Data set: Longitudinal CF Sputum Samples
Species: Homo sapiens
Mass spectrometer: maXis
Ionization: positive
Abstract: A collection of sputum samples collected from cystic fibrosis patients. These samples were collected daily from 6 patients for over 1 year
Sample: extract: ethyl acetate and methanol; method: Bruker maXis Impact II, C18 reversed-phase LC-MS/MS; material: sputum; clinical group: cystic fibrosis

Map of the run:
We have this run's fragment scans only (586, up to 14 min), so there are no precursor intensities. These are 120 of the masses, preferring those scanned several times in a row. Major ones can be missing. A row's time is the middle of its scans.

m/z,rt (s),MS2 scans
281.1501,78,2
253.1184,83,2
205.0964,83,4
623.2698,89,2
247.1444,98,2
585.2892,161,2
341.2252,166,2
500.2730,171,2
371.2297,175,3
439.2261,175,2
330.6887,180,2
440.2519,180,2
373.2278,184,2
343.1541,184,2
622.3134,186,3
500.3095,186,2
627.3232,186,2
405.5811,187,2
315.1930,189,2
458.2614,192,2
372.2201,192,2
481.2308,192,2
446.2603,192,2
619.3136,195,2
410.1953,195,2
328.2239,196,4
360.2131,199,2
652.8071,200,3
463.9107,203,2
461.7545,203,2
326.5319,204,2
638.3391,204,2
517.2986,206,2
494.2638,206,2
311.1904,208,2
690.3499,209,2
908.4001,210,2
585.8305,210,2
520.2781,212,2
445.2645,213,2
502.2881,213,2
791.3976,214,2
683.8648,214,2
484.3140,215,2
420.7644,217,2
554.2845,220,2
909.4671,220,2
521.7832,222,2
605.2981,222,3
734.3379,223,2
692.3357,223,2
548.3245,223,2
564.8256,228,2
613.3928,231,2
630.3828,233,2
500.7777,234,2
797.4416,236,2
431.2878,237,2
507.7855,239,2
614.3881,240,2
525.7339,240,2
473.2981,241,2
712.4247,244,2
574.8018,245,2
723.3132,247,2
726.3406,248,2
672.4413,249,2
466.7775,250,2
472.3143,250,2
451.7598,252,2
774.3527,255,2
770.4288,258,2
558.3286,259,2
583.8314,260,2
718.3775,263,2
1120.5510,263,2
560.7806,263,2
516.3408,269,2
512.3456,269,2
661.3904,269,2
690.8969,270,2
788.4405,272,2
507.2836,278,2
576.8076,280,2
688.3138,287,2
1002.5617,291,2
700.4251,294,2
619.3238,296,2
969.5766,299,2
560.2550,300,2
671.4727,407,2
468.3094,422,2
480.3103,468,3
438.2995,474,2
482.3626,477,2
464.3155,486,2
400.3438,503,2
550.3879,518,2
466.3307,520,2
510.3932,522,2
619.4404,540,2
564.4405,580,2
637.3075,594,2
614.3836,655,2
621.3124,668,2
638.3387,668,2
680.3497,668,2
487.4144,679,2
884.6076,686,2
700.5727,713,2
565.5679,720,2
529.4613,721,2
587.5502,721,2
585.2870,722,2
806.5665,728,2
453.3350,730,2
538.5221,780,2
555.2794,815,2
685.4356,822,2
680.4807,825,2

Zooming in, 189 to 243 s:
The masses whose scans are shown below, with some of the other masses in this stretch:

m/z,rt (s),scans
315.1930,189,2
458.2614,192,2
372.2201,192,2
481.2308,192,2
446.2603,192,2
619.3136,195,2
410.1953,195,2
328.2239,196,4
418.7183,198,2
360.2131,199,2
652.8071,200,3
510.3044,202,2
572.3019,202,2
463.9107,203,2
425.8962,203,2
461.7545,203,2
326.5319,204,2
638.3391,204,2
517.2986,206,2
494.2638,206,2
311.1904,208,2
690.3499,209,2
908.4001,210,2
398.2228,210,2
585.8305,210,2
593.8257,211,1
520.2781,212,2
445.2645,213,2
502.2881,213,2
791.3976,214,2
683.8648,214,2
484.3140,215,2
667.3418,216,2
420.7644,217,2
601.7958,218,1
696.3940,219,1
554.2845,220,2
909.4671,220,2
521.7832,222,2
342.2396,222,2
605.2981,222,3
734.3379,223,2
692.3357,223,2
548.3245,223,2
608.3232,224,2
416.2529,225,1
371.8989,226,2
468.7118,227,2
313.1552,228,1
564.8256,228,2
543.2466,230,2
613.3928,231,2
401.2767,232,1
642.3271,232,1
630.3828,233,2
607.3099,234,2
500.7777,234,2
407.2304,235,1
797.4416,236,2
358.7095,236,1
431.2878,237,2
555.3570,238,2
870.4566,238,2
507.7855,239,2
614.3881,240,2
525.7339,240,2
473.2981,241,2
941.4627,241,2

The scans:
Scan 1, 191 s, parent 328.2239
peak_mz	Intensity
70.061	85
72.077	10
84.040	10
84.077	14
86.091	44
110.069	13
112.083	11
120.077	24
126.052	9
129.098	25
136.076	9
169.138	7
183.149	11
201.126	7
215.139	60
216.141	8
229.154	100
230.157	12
C16H30N3O4+; most likely C16H29N3O4 as [M+H]+. No structure assigned.

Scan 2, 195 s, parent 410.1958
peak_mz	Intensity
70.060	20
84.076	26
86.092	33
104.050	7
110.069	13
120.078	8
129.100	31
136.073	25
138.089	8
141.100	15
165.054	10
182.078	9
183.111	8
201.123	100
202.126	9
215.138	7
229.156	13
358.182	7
Tentative composition C19H28N3O7+. This scan alone may not settle the call.

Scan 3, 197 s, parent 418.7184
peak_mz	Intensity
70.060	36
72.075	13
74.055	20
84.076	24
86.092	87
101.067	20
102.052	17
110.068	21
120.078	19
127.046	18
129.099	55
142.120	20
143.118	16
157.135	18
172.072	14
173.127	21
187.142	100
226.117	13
Fragments with one fitting formula: 143.118 C7H15N2O+.

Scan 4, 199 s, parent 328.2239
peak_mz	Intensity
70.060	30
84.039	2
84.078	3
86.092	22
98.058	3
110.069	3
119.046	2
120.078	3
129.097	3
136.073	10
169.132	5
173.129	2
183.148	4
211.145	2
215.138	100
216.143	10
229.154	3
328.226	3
[M+H]+ of C16H29N3O4; a weak lead is Ile-Pro-Val, CCC(C)C(N)C(=O)N1CCCC1C(=O)NC(C(=O)O)C(C)C or something close to it.
Annotated peaks:
- 183.148 C10H19N2O+ (C6H11NO3 lost)
- 328.226 C16H30N3O4+ (precursor)
Structure candidates for C16H29N3O4 [M+H]+, most likely first:
- Ile-Pro-Val, CCC(C)C(N)C(=O)N1CCCC1C(=O)NC(C(=O)O)C(C)C (0.27)
- Leu-Pro-Val, CC(C)CC(N)C(=O)N1CCCC1C(=O)NC(C(=O)O)C(C)C (0.13)
- other (0.60)

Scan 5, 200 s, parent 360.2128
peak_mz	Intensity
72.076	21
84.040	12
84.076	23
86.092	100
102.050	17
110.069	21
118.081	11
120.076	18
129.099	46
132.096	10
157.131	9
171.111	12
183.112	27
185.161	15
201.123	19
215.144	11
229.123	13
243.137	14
Tentative composition C16H30N3O6+. This scan alone may not settle the call.

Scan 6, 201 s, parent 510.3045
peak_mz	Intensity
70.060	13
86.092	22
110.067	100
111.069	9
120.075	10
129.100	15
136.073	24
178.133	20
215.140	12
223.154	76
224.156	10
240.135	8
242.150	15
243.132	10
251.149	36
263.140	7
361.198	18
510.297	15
C23H40N7O6+; most likely C23H39N7O6 as [M+H]+. No structure assigned.

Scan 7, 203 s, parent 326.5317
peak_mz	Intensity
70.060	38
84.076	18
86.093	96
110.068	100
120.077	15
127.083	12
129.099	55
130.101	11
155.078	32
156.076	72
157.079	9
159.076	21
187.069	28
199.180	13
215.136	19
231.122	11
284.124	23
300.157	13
No annotation.

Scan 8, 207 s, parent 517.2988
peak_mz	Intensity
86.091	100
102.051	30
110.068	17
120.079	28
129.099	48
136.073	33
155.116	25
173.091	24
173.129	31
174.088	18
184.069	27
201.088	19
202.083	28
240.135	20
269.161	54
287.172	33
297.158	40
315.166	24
C22H41N6O8+; most likely C22H40N6O8 as [M+H]+. No structure assigned. This scan alone may not settle the call.
Annotated peaks:
- 173.129 C8H17N2O2+
- 174.088 C6H12N3O3+
- 202.083 C7H12N3O4+
- 240.135 C11H18N3O3+
- 269.161 C12H21N4O3+
- 287.172 C12H23N4O4+
- 315.166 C13H23N4O5+

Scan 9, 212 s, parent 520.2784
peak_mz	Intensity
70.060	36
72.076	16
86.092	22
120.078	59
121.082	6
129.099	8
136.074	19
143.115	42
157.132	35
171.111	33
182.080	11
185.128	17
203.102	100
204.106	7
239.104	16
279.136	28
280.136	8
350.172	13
C25H38N5O7+; most likely C25H37N5O7 as [M+H]+. No structure assigned.
Annotated peaks:
- 136.074 C6H8N4+•
- 182.080 C7H10N4O2+•
- 185.128 C9H17N2O2+
- 203.102 C8H15N2O4+
- 239.104 C14H13N3O+•
- 279.136 C17H17N3O+•

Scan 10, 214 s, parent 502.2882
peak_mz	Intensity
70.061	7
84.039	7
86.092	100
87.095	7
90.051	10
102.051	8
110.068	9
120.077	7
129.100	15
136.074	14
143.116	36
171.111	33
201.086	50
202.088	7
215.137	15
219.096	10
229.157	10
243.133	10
C22H40N5O8+; most likely C22H39N5O8 as [M+H]+. No structure assigned.
Annotated peaks:
- 136.074 C6H8N4+•
- 201.086 C8H13N2O4+
- 243.133 C11H19N2O4+

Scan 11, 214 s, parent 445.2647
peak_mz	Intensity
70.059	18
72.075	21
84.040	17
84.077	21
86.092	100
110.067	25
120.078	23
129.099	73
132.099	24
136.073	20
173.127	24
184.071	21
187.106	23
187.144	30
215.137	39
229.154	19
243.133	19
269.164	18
Tentative composition C20H37N4O7+. This scan alone may not settle the call.

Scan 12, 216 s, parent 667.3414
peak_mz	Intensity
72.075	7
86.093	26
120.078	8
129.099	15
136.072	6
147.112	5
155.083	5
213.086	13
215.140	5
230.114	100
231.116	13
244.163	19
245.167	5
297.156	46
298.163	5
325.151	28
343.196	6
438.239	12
Tentative composition C29H47N8O10+.
Annotated peaks:
- 136.072 C3H10N3O3+
- 147.112 C6H15N2O2+
- 213.086 C9H13N2O4+
- 438.239 C25H32N3O4+

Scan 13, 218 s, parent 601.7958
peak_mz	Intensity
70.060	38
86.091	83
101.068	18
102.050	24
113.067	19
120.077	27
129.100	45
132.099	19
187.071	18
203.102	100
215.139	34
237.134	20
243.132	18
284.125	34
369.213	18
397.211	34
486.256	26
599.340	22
No confident match or formula.

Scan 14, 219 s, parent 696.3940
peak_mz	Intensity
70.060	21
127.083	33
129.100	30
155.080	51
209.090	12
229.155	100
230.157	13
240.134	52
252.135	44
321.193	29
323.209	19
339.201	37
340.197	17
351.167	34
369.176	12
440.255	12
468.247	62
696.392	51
C32H54N7O10+; most likely C32H53N7O10 as [M+H]+. No structure assigned.
Annotated peaks:
- 155.080 C5H9N5O+•
- 229.155 C11H21N2O3+
- 240.134 C11H18N3O3+
- 440.255 C25H34N3O4+
- 696.392 C32H54N7O10+ (precursor)

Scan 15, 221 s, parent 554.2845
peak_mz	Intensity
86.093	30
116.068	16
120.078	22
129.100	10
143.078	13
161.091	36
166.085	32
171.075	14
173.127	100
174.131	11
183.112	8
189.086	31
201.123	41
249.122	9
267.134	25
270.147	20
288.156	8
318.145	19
C25H40N5O9+; most likely C25H39N5O9 as [M+H]+. No structure assigned.
Annotated peaks:
- 166.085 C7H10N4O+•
- 171.075 C5H9N5O2+•
- 183.112 C9H15N2O2+
- 189.086 C7H13N2O4+
- 201.123 C9H17N2O3+
- 267.134 C13H19N2O4+
- 288.156 C12H22N3O5+
- 318.145 C16H20N3O4+
Structure candidates for C25H39N5O9 [M+H]+, most likely first:
- CC(C)CC(NC(=O)C(N)CO)C(=O)NC(CO)C(=O)NC(C(=O)NC(Cc1ccccc1)C(=O)O)C(C)O (in silico) (0.07)
- CCC(C)C(NC(=O)C(N)CO)C(=O)NC(CO)C(=O)NC(C(=O)NC(Cc1ccccc1)C(=O)O)C(C)O (in silico) (0.04)
- other (0.89)

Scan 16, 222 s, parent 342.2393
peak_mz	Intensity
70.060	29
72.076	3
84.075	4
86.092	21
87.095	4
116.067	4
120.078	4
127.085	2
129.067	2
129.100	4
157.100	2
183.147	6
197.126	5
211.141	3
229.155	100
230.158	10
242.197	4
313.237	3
[M+H]+ of C17H31N3O4; probably diprotin A, CCC(C)C(N)C(=O)N1CCCC1C(=O)NC(C(=O)O)C(C)CC or a near isomer. Likely class: Carboxylic acids and derivatives.
Annotated peaks:
- 229.155 C11H21N2O3+ (C6H11NO lost)
Structure candidates for C17H31N3O4 [M+H]+, most likely first:
- diprotin A, CCC(C)C(N)C(=O)N1CCCC1C(=O)NC(C(=O)O)C(C)CC (0.20)
- Leu-Pro-Ile, CCC(C)C(NC(=O)C1CCCN1C(=O)C(N)CC(C)C)C(=O)O (0.05)
- Ile-Pro-Leu, CCC(C)C(N)C(=O)N1CCCC1C(=O)NC(CC(C)C)C(=O)O (0.05)
- other (0.70)

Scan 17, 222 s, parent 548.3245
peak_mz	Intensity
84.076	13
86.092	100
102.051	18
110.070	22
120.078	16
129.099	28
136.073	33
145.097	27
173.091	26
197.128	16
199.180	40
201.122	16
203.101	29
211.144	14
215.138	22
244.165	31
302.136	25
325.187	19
Fragments with one fitting formula: 145.097 C6H13N2O2+.

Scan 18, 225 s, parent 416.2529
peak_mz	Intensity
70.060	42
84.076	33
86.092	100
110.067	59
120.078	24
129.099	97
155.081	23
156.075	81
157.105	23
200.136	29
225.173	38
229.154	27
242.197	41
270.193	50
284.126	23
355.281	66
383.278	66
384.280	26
Precursor loses C6H10O4 to 270.193. Fragments with one fitting formula: 155.081 C7H11N2O2+.

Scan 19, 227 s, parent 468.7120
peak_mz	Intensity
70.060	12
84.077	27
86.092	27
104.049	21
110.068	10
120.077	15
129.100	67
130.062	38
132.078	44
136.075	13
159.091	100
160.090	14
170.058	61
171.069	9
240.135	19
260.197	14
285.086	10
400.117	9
Fragments with one fitting formula: 159.091 C10H11N2+, 104.049 C7H6N+. Commonly read as 159.091 (tryptophan immonium), though other structures fit.

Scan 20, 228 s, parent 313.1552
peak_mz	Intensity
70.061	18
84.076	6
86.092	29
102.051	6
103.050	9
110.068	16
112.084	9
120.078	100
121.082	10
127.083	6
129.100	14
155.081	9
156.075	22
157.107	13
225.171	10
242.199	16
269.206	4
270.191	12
[M+H]+ of C18H20N2O3; a weak lead is Phe-Phe, NC(Cc1ccccc1)C(=O)NC(Cc1ccccc1)C(=O)O or something close to it. Much of the strong signal is not assigned to this ion.

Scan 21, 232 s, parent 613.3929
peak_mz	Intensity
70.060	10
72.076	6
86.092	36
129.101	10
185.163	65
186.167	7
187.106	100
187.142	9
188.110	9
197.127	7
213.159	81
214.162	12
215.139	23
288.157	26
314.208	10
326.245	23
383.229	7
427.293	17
C29H53N6O8+; most likely C29H52N6O8 as [M+H]+. No structure assigned.
Annotated peaks:
- 197.127 C10H17N2O2+
- 213.159 C11H21N2O2+
- 314.208 C15H28N3O4+
- 383.229 C18H31N4O5+

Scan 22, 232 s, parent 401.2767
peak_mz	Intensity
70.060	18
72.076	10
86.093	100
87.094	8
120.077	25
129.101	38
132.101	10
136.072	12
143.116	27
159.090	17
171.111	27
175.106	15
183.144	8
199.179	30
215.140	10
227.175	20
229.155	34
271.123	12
Tentative composition C19H37N4O5+.

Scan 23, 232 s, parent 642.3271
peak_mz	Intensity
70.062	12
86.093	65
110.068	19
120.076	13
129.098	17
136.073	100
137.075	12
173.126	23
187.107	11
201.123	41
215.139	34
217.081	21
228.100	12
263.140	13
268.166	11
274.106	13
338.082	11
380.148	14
Unknown.

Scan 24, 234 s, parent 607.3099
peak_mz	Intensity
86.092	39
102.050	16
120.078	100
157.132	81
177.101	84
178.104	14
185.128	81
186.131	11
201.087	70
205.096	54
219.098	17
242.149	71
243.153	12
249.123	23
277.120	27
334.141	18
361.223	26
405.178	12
C28H43N6O9+; most likely C28H42N6O9 as [M+H]+. No structure assigned.
Annotated peaks:
- 185.128 C9H17N2O2+
- 201.087 C8H13N2O4+
- 205.096 C11H13N2O2+
- 242.149 C11H20N3O3+
- 249.123 C13H17N2O3+
- 277.120 C15H13N6+
Structure candidates for C28H42N6O9 [M+H]+, most likely first:
- CC(C)CC(NC(=O)C(C)N)C(=O)NCC(=O)NC(Cc1ccccc1)C(=O)NC(CCC(=O)O)C(=O)NC(C)C(=O)O (in silico) (0.11)
- other (0.89)

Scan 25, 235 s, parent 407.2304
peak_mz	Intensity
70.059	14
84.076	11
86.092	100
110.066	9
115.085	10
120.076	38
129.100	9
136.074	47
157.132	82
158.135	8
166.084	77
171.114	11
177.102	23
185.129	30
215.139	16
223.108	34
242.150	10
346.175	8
C20H31N4O5+; most likely C20H30N4O5 as [M+H]+. No structure assigned.
Annotated peaks:
- 166.084 C7H10N4O+•
- 177.102 C10H13N2O+
- 185.129 C9H17N2O2+
- 223.108 C11H15N2O3+ (C9H16N2O2 lost)
- 242.150 C11H20N3O3+ (C9H11NO2 lost)
- 346.175 C18H24N3O4+ (C2H7NO lost)

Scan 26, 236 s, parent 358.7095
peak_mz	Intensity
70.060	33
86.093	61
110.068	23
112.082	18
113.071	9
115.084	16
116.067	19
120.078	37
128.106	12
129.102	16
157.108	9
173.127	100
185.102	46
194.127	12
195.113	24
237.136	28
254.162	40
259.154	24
Fragments with one fitting formula: 157.108 C6H13N4O+, 113.071 C5H9N2O+.

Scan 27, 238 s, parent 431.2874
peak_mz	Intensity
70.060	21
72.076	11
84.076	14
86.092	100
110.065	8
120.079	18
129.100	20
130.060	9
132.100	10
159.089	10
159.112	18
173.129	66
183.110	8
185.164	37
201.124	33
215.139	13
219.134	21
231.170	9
C20H39N4O6+; most likely C20H38N4O6 as [M+H]+. No structure assigned.
Annotated peaks:
- 130.060 C4H8N3O2+
- 159.112 C7H15N2O2+
- 173.129 C8H17N2O2+
- 185.164 C10H21N2O+
- 201.124 C9H17N2O3+
- 219.134 C9H19N2O4+
- 231.170 C11H23N2O3+

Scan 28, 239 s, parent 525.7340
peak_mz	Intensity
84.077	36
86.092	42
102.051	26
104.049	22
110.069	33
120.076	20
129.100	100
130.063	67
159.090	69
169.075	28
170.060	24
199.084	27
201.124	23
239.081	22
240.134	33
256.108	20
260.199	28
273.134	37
Fragments with one fitting formula: 104.049 C7H6N+.

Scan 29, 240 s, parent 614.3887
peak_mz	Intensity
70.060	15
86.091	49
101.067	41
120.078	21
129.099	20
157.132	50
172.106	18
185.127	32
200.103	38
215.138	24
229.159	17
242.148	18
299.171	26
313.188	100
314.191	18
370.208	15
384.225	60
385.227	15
[M+H]+ of C28H51N7O8; a weak lead is CCC(C)C(NC(=O)C(NC(=O)C(C)NC(=O)C(C)N)C(C)C)C(=O)NC(CCC(N)=O)C(=O)NC(CC(C)C)C(=O)O or something close to it.
Annotated peaks:
- 157.132 C8H17N2O+
- 200.103 C8H14N3O3+
- 229.159 C16H21O+
- 242.148 C9H18N6O2+•
- 299.171 C13H23N4O4+
- 370.208 C16H28N5O5+

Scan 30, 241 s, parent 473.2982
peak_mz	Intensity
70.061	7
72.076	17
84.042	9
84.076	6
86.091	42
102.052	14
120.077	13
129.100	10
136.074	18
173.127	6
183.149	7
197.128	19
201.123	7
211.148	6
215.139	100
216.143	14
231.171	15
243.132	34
C22H41N4O7+; most likely C22H40N4O7 as [M+H]+. No structure assigned.
Annotated peaks:
- 136.074 C6H8N4+•
- 173.127 C8H17N2O2+
- 183.149 C10H19N2O+
- 197.128 C10H17N2O2+
- 201.123 C9H17N2O3+
- 211.148 C16H19+
- 231.171 C11H23N2O3+
- 243.132 C11H19N2O4+

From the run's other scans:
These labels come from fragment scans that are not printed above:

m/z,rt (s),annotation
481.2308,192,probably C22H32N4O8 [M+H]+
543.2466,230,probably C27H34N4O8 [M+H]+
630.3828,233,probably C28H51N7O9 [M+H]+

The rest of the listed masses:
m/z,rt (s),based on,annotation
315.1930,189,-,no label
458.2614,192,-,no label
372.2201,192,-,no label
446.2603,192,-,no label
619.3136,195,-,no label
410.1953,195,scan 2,tentatively C19H28N3O7+
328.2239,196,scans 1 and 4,"tentatively Ile-Pro-Val or an isomer, C16H29N3O4 [M+H]+"
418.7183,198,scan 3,no label
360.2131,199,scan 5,tentatively C16H30N3O6+
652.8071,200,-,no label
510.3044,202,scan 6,probably C23H39N7O6 [M+H]+
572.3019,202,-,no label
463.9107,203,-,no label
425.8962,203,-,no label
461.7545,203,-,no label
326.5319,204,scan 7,no label
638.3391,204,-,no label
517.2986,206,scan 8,probably C22H40N6O8 [M+H]+
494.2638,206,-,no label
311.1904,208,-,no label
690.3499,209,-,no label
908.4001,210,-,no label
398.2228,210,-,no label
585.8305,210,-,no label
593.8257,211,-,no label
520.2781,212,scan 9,probably C25H37N5O7 [M+H]+
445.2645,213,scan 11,tentatively C20H37N4O7+
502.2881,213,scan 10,probably C22H39N5O8 [M+H]+
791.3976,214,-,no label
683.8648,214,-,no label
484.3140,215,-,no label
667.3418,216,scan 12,tentatively C29H47N8O10+
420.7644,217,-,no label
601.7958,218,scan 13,no label
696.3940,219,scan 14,probably C32H53N7O10 [M+H]+
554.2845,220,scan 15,probably C25H39N5O9 [M+H]+
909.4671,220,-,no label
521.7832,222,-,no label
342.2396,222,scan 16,"likely diprotin A or an isomer, C17H31N3O4 [M+H]+"
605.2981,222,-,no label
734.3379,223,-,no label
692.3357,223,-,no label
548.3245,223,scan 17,no label
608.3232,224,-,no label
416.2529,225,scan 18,no label
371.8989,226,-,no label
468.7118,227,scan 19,no label
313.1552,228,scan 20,"tentatively Phe-Phe or an isomer, C18H20N2O3 [M+H]+ (the spectrum may be mixed)"
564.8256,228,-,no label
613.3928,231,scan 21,probably C29H52N6O8 [M+H]+
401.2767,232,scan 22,tentatively C19H37N4O5+
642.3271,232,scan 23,no label
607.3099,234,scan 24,probably C28H42N6O9 [M+H]+
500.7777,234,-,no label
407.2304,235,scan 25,probably C20H30N4O5 [M+H]+
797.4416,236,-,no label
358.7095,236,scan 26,no label
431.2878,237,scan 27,probably C20H38N4O6 [M+H]+
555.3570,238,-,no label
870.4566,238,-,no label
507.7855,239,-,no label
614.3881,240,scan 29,"tentatively CCC(C)C(NC(=O)C(NC(=O)C(C)NC(=O)C(C)N)C(C)C)C(=O)NC(CCC(N)=O)C(=O)NC(CC(C)C)C(=O)O or an isomer, C28H51N7O8 [M+H]+"
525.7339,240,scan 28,no label
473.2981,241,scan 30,probably C22H40N4O7 [M+H]+
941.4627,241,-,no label